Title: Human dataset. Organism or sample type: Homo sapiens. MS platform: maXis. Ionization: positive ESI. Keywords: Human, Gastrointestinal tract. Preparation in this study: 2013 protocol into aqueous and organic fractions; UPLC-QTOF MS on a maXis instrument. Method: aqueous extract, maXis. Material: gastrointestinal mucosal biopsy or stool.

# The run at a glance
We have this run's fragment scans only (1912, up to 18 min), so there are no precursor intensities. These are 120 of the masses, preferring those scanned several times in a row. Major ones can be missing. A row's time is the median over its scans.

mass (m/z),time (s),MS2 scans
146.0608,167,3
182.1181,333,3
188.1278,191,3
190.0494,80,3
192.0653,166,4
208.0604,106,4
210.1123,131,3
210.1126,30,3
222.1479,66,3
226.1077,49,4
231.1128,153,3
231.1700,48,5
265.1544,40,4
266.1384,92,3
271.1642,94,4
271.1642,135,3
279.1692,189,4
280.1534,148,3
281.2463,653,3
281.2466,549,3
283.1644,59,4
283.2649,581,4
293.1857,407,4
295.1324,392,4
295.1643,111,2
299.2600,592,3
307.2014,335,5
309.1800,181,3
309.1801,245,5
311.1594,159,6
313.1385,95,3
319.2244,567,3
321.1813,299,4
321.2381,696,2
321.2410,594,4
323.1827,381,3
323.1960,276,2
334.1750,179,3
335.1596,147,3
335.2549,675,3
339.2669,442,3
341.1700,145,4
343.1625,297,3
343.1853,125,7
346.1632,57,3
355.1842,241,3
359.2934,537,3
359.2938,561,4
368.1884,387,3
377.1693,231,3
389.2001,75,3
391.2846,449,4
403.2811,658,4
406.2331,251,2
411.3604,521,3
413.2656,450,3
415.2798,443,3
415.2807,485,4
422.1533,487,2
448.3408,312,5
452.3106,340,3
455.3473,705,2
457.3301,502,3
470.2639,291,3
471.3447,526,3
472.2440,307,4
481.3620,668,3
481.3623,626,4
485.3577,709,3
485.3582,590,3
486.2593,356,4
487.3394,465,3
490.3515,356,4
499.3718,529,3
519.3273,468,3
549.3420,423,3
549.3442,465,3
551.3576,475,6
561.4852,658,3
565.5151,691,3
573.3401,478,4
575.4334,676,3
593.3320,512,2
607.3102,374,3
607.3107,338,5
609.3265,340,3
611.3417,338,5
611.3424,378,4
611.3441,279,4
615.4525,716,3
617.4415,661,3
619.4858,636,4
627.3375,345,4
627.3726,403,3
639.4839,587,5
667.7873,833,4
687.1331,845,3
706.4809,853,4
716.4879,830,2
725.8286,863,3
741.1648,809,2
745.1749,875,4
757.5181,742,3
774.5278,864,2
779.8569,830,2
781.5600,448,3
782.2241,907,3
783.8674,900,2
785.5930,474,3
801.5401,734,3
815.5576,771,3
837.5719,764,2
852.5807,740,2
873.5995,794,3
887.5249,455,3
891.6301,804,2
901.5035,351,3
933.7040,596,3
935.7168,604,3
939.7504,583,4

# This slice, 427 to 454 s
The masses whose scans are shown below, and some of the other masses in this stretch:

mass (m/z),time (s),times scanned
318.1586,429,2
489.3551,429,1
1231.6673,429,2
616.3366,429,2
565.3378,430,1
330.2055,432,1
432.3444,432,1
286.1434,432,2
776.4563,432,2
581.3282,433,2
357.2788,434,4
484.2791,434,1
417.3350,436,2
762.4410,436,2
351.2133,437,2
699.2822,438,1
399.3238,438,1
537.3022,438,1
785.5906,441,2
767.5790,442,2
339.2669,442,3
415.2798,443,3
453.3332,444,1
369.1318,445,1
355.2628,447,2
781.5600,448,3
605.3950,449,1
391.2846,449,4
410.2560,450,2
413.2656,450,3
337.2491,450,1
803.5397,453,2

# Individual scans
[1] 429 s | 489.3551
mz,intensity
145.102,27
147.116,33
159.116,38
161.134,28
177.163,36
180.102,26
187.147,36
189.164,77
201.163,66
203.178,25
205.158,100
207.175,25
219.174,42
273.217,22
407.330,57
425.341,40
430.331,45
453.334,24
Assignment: C30H48O5, [M+H]+: euscaphic acid or an isomer (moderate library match). CC1CCC2(C(=O)O)CCC3(C)C(=CCC4C5(C)CC(O)C(O)C(C)(C)C5CCC43C)C2C1(C)O.
Assigned peaks: 145.102 = C11H13+; 147.116 = C11H15+; 177.163 = C13H21+; 189.164 = C14H21+; 201.163 = C15H21+; 205.158 = C14H21O+; 207.175 = C14H23O+; 219.174 = C15H23O+; 407.330 = C29H43O+; 425.341 = C29H45O2+ loss of CH2O2 + H2O

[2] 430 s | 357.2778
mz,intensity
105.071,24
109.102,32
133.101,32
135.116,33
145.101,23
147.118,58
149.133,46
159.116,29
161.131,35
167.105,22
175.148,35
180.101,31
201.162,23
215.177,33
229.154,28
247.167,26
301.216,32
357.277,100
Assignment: Composition C24H37O2+; not identified further.

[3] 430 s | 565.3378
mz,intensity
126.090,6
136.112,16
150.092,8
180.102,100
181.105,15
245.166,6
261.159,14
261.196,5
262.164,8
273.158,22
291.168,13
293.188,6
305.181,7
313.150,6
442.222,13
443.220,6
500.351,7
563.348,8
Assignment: Small ions: 150.092 C9H12NO+, 136.112 C9H14N+.

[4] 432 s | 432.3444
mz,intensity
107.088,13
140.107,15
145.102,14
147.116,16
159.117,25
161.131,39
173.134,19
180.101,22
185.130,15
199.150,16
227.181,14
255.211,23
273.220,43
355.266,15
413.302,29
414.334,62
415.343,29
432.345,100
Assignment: Ion formula probably C27H46NO3+.

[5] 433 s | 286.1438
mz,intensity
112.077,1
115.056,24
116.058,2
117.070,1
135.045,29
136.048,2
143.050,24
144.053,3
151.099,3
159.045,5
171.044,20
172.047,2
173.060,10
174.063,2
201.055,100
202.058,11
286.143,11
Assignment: Putatively Piperine (C17H19NO3, [M+H]+): O=C(C=CC=Cc1ccc2c(c1)OCO2)N1CCCCC1 Isomers are not excluded.
Assigned peaks: 112.077 = C6H10NO+ (*C(=O)N1CCCCC1); 117.070 = C9H9+ loss of C8H11NO3; 135.045 = C8H7O2+ loss of C9H13NO; 143.050 = C10H7O+ loss of C7H13NO2; 159.045 = C10H7O2+ loss of C7H13NO; 171.044 = C11H7O2+ loss of C6H13NO; 173.060 = C11H9O2+ (*C=CC=Cc1ccc2c(c1)OCO2); 201.055 = C12H9O3+ (*C(=O)C=CC=Cc1ccc2c(c1)OCO2); 286.143 = precursor

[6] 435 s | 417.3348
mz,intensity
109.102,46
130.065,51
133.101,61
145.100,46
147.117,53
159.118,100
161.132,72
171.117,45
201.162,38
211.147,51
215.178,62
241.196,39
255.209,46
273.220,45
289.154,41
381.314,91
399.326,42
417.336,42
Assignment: Composition C27H45O3+; not identified further.
Assigned peaks: 109.102 = C8H13+; 133.101 = C10H13+; 147.117 = C11H15+; 159.118 = C12H15+; 161.132 = C12H17+; 171.117 = C13H15+; 241.196 = C18H25+ loss of C9H20O3; 273.220 = C19H29O+ loss of C8H16O2; 381.314 = C27H41O+ loss of 2 H2O; 399.326 = C27H43O2+ loss of H2O; 417.336 = precursor

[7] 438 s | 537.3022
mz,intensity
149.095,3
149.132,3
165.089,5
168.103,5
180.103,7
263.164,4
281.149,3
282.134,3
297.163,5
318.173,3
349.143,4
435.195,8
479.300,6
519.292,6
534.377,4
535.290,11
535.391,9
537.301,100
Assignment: Precursor loses H2O to 519.292. Small ions: 168.103 C9H14NO2+, 149.132 C11H17+.

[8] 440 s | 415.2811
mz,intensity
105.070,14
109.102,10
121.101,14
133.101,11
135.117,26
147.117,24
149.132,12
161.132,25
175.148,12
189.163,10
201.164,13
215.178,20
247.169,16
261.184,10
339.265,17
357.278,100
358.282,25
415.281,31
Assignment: Neutral formula C24H40O4 ([M+Na]+); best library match ChenoDeoxyCholic acid, SMILES C12CCC(C(C)CCC(=O)O)C1(C)CCC1C2C(O)CC2CC(O)CCC21C. The isomer Deoxycholic acid (CC(CCC(=O)O)C1CCC2C3CCC4CC(O)CCC4(C)C3CC(O)C12C) fits about as well.
Assigned peaks: 105.070 = C8H9+; 121.101 = C9H13+; 133.101 = C10H13+; 135.117 = C10H15+; 147.117 = C11H15+; 149.132 = C11H17+; 161.132 = C12H17+; 175.148 = C13H19+; 189.163 = C14H21+; 201.164 = C15H21+; 215.178 = C16H23+; 247.169 = C16H23O2+ loss of C8H17NaO2; 415.281 = precursor

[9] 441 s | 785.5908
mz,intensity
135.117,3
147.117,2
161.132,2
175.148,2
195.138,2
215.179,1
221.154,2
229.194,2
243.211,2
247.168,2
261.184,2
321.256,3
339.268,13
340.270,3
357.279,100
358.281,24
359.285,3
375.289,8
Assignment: Elutes with scan 8, and the two masses fit one molecule, C24H40O4, as [M+Na]+ there and [2M+H]+ here. That would make the ion C48H81O8+.
Assigned peaks: 339.268 = C24H35O+; 357.279 = C24H37O2+; 375.289 = C24H39O3+

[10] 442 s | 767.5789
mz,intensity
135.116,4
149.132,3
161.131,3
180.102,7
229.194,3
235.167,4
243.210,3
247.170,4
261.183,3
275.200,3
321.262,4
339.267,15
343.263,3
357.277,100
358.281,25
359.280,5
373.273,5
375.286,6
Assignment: Ion C48H79O7+, likely [M+H]+ of C48H78O7; structure open.
Assigned peaks: 247.170 = C16H23O2+; 321.262 = C17H37O5+; 339.267 = C24H35O+; 357.277 = C24H37O2+; 373.273 = C24H37O3+
Ranked candidates for C48H78O7 [M+H]+: CC(CCC(=O)OC1CCC2(C)C(C1)CC(O)C1C2CCC2(C)C(C(C)CCC(=O)O)CCC12)C1CCC2C3C(O)CC4CC(O)CCC4(C)C3CCC12C, p=0.12; CC(CCC(=O)OC1CCC2(C)C(CCC3C2CC(O)C2(C)C(C(C)CCC(=O)O)CCC32)C1)C1CCC2C3CCC4CC(O)CCC4(C)C3CC(O)C12C, p=0.08; CC(CCC(=O)O)C1CCC2C3C(O)CC4CC(OC(=O)CCC(C)C5CCC6C7CCC8CC(O)CCC8(C)C7CC(O)C56C)CCC4(C)C3CCC12C, p=0.03; CC(CCC(=O)OC1CCC2(C)C(C1)CC(O)C1C2CCC2(C)C(C(C)CCC(=O)O)CCC12)C1CCC2C3CC(O)C4CC(O)CCC4(C)C3CCC12C, p=0.03; CC(CCC(=O)OC1CC2CC(O)CCC2(C)C2CCC3(C)C(C(C)CCC(=O)O)CCC3C12)C1CCC2C3C(O)CC4CC(O)CCC4(C)C3CCC12C, p=0.03; other, p=0.71

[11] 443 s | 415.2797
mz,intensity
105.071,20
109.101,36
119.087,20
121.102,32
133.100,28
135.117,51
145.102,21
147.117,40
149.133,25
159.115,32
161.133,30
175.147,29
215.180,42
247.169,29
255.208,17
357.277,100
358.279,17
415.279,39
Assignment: C24H40O4, [M+Na]+: Deoxycholic acid or an isomer (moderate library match). CC(CCC(=O)O)C1CCC2C3CCC4CC(O)CCC4(C)C3CC(O)C12C Alternative with the same formula: CC(CCC(=O)O)C1CCC2C3CCC4C(O)C(O)CCC4(C)C3CCC12C.
Assigned peaks: 105.071 = C8H9+; 109.101 = C8H13+; 133.100 = C10H13+; 135.117 = C10H15+; 145.102 = C11H13+; 147.117 = C11H15+; 149.133 = C11H17+; 161.133 = C12H17+; 215.180 = C16H23+; 247.169 = C16H23O2+ loss of C8H17NaO2; 415.279 = precursor

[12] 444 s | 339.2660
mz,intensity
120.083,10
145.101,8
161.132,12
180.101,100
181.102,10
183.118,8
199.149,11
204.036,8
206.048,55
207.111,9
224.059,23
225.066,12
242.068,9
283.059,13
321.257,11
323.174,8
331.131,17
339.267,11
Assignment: Precursor loses H2O to 321.257. Small ions: 161.132 C12H17+, 145.101 C11H13+.

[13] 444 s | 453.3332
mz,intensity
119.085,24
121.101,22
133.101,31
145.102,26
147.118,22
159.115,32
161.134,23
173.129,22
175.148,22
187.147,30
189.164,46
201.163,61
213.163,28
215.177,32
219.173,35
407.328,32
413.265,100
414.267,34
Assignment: Composition C30H45O3+; not identified further.

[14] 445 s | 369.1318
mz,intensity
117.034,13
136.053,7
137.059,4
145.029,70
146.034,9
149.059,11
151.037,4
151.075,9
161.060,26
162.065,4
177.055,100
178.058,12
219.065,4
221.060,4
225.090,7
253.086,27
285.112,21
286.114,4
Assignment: Putatively curcumin (C21H20O6, [M+H]+): COc1cc(C=CC(=O)CC(=O)C=Cc2ccc(O)c(OC)c2)ccc1O Could also be COc1cc(C=CC(=O)C=C(O)C=Cc2ccc(O)c(OC)c2)ccc1O.
Assigned peaks: 117.034 = C8H5O+; 137.059 = C8H9O2+; 145.029 = C9H5O2+; 149.059 = C9H9O2+; 151.075 = C9H11O2+; 161.060 = C10H9O2+; 177.055 = C10H9O3+ loss of C11H12O3; 219.065 = C12H11O4+ loss of C9H10O2; 221.060 = C15H9O2+ loss of C6H12O4; 225.090 = C15H13O2+ loss of C6H8O4; 253.086 = C16H13O3+ loss of C5H8O3; 285.112 = C17H17O4+ loss of C4H4O2

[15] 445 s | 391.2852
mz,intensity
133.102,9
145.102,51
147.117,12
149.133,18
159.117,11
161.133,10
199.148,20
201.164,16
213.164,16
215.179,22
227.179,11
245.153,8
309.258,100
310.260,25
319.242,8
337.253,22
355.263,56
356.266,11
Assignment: Level 2: 12-Ketolithocholic acid | C24H38O4 | [M+H]+ | CC(CCC(=O)O)C1CCC2C3CCC4CC(O)CCC4(C)C3CC(=O)C12C.
Assigned peaks: 133.102 = C10H13+; 147.117 = C11H15+; 149.133 = C11H17+; 159.117 = C12H15+; 161.133 = C12H17+; 199.148 = C15H19+ loss of C9H20O4; 201.164 = C15H21+ loss of C9H18O4; 213.164 = C16H21+ loss of C8H18O4; 215.179 = C16H23+ loss of C8H16O4; 227.179 = C17H23+ loss of C7H16O4; 245.153 = C16H21O2+ loss of C8H18O2; 309.258 = C23H33+; 319.242 = C24H31+; 337.253 = C24H33O+ loss of 3 H2O; 355.263 = C24H35O2+ loss of 2 H2O

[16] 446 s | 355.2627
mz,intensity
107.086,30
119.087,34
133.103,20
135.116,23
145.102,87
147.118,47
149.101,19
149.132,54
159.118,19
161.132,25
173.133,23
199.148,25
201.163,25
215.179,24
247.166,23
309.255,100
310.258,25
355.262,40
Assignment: Appears at about the same time as scan 15, and the two masses fit one molecule, C24H38O4, as [M+H]+ there and [M+H-2H2O]+ here. The ion is then C24H35O2+.
Assigned peaks: 107.086 = C8H11+; 135.116 = C10H15+; 145.102 = C11H13+; 147.118 = C11H15+; 149.132 = C11H17+; 159.118 = C12H15+ loss of C12H20O2; 161.132 = C12H17+ loss of C12H18O2; 173.133 = C13H17+ loss of C11H18O2; 199.148 = C15H19+ loss of C9H16O2; 201.163 = C15H21+ loss of C9H14O2; 215.179 = C16H23+ loss of C8H12O2; 355.262 = precursor

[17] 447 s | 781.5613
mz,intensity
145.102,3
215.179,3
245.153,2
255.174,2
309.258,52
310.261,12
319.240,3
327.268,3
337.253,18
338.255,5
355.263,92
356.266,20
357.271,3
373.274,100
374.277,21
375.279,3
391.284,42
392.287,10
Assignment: Comes out with scan 15, and the two masses fit one molecule, C24H38O4, as [M+H]+ there and [2M+H]+ here. That would make the ion C48H77O8+.
Assigned peaks: 309.258 = C23H33+; 337.253 = C24H33O+; 355.263 = C24H35O2+; 373.274 = C24H37O3+; 391.284 = C24H39O4+

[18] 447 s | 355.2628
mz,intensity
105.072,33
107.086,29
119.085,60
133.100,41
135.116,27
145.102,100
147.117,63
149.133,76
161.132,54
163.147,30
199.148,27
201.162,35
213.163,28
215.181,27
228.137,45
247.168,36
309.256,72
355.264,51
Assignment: Appears at about the same time as scan 15, and together they fit one molecule, C24H38O4, as [M+H]+ there and [M+H-2H2O]+ here. That would make the ion C24H35O2+.
Assigned peaks: 107.086 = C8H11+; 119.085 = C9H11+; 133.100 = C10H13+; 135.116 = C10H15+; 145.102 = C11H13+; 147.117 = C11H15+; 149.133 = C11H17+; 161.132 = C12H17+ loss of C12H18O2; 199.148 = C15H19+ loss of C9H16O2; 213.163 = C16H21+ loss of C8H14O2; 215.181 = C16H23+ loss of C8H12O2; 309.256 = C23H33+ loss of CH2O2; 355.264 = precursor

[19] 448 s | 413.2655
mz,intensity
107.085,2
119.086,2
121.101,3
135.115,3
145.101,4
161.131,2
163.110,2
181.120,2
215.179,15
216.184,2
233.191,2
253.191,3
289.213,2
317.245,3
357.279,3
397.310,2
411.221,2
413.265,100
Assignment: Comes out with scan 15, and together they fit one molecule, C24H38O4, as [M+H]+ there and [M+Na]+ here. The ion is then C24H38NaO4+.
Assigned peaks: 107.085 = C8H11+; 119.086 = C9H11+; 121.101 = C9H13+; 145.101 = C11H13+; 163.110 = C9H16NaO+; 181.120 = C9H18NaO2+; 215.179 = C16H23+ loss of C8H15NaO4; 233.191 = C16H25O+ loss of C8H13NaO3; 289.213 = C17H30NaO2+ loss of C7H8O2; 317.245 = C19H34NaO2+ loss of C5H4O2; 413.265 = precursor
Ranked candidates for C24H38O4 [M+Na]+: Apocholic acid, CC(CCC(=O)O)C1CCC2=C3CCC4CC(O)CCC4(C)C3CC(O)C21C, p=0.47; 3beta,7beta-Dihydroxychol-5-en-24-oic Acid, CC(CCC(=O)O)C1CCC2C3C(O)C=C4CC(O)CCC4(C)C3CCC12C, p=0.04; 3beta,6beta-Dihydroxychol-4-en-24-oic Acid, CC(CCC(=O)O)C1CCC2C3CC(O)C4=CC(O)CCC4(C)C3CCC12C, p=0.03; other, p=0.46

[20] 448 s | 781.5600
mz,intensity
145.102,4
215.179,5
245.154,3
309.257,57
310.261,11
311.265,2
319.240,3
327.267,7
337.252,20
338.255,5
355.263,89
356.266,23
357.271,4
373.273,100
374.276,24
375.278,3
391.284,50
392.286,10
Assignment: Appears at about the same time as scan 15, and the two masses fit one molecule, C24H38O4, as [M+H]+ there and [2M+H]+ here. That would make the ion C48H77O8+.
Assigned peaks: 215.179 = C16H23+; 309.257 = C23H33+; 327.267 = C23H35O+; 337.252 = C24H33O+; 355.263 = C24H35O2+; 373.273 = C24H37O3+; 391.284 = C24H39O4+

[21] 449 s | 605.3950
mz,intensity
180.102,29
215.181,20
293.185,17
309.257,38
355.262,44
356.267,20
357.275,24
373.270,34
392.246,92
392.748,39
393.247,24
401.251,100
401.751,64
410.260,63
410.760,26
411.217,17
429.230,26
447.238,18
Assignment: No confident match or formula.

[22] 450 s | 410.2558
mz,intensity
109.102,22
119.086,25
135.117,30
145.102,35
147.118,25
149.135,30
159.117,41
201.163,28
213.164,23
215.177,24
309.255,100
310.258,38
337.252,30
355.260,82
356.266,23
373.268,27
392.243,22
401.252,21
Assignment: Small ions: 159.117 C12H15+, 145.102 C11H13+, 135.117 C10H15+, 119.086 C9H11+.

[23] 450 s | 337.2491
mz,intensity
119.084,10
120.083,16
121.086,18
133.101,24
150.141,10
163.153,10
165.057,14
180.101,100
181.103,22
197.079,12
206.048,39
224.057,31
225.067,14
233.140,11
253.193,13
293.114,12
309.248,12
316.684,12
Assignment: Small ions: 133.101 C10H13+, 121.086 C5H13O3+.

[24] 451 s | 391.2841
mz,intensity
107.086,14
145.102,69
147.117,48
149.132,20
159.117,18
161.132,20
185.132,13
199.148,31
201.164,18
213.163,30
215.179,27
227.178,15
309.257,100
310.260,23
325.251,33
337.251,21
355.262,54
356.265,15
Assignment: Level 2: 12-Ketolithocholic acid | C24H38O4 | [M+H]+ | CC(CCC(=O)O)C1CCC2C3CCC4CC(O)CCC4(C)C3CC(=O)C12C Stereochemistry is not determined.
Assigned peaks: 107.086 = C8H11+; 145.102 = C11H13+; 147.117 = C11H15+; 149.132 = C11H17+; 159.117 = C12H15+; 161.132 = C12H17+; 185.132 = C14H17+; 199.148 = C15H19+ loss of C9H20O4; 201.164 = C15H21+ loss of C9H18O4; 213.163 = C16H21+ loss of C8H18O4; 215.179 = C16H23+ loss of C8H16O4; 227.178 = C17H23+ loss of C7H16O4; 309.257 = C23H33+; 337.251 = C24H33O+ loss of 3 H2O; 355.262 = C24H35O2+ loss of 2 H2O

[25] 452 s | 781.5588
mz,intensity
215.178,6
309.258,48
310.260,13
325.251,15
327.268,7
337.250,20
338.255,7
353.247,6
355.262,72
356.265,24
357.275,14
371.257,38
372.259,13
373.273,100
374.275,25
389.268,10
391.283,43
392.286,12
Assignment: Comes out with scan 15, and together they fit one molecule, C24H38O4, as [M+H]+ there and [2M+H]+ here. That would make the ion C48H77O8+.
Assigned peaks: 309.258 = C23H33+; 325.251 = C23H33O+; 327.268 = C23H35O+; 353.247 = C24H33O2+; 355.262 = C24H35O2+; 371.257 = C24H35O3+; 373.273 = C24H37O3+; 389.268 = C24H37O4+; 391.283 = C24H39O4+

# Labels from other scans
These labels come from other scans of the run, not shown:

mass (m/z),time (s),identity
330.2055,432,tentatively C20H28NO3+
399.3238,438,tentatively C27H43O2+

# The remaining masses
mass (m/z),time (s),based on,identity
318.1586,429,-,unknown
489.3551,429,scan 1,"tentatively euscaphic acid or an isomer, C30H48O5 [M+H]+"
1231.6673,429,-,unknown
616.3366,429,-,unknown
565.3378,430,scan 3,unknown
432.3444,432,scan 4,tentatively C27H46NO3+
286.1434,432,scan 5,"putatively Piperine, C17H19NO3 [M+H]+"
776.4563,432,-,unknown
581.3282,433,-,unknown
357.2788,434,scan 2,probably C24H37O2+
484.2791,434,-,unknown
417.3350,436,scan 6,C27H45O3+
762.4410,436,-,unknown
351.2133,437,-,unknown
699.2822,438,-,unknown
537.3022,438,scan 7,unknown
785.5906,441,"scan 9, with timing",probably [2M+H]+ of the molecule that gives 415.2798 (putatively ChenoDeoxyCholic acid or an isomer)
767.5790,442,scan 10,probably C48H78O7 [M+H]+
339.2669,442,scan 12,unknown
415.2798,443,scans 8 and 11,"putatively ChenoDeoxyCholic acid or an isomer, C24H40O4 [M+Na]+"
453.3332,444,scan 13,probably C30H45O3+
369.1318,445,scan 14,"putatively curcumin or an isomer, C21H20O6 [M+H]+"
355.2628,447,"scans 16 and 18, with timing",probably [M+H-2H2O]+ of the molecule that gives 391.2846 (putatively 12-Ketolithocholic acid)
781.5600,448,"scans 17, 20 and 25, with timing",probably [2M+H]+ of the molecule that gives 391.2846 (putatively 12-Ketolithocholic acid)
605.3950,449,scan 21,unknown
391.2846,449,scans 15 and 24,"putatively 12-Ketolithocholic acid, C24H38O4 [M+H]+"
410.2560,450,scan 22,unknown
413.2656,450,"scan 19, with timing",probably [M+Na]+ of the molecule that gives 391.2846 (putatively 12-Ketolithocholic acid)
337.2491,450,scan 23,unknown
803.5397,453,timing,probably [2M+Na]+ of the molecule that gives 391.2846 (putatively 12-Ketolithocholic acid)

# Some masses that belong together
- At 443 s, 2 masses probably come from one molecule, putatively ChenoDeoxyCholic acid or an isomer (C24H40O4): 415.2798 [M+Na]+ and 785.5906 [2M+H]+.
- At 449 s, 5 masses probably come from one molecule, putatively 12-Ketolithocholic acid (C24H38O4): 391.2846 [M+H]+, 413.2656 [M+Na]+, 355.2628 [M+H-2H2O]+, 781.5600 [2M+H]+ and 803.5397 [2M+Na]+.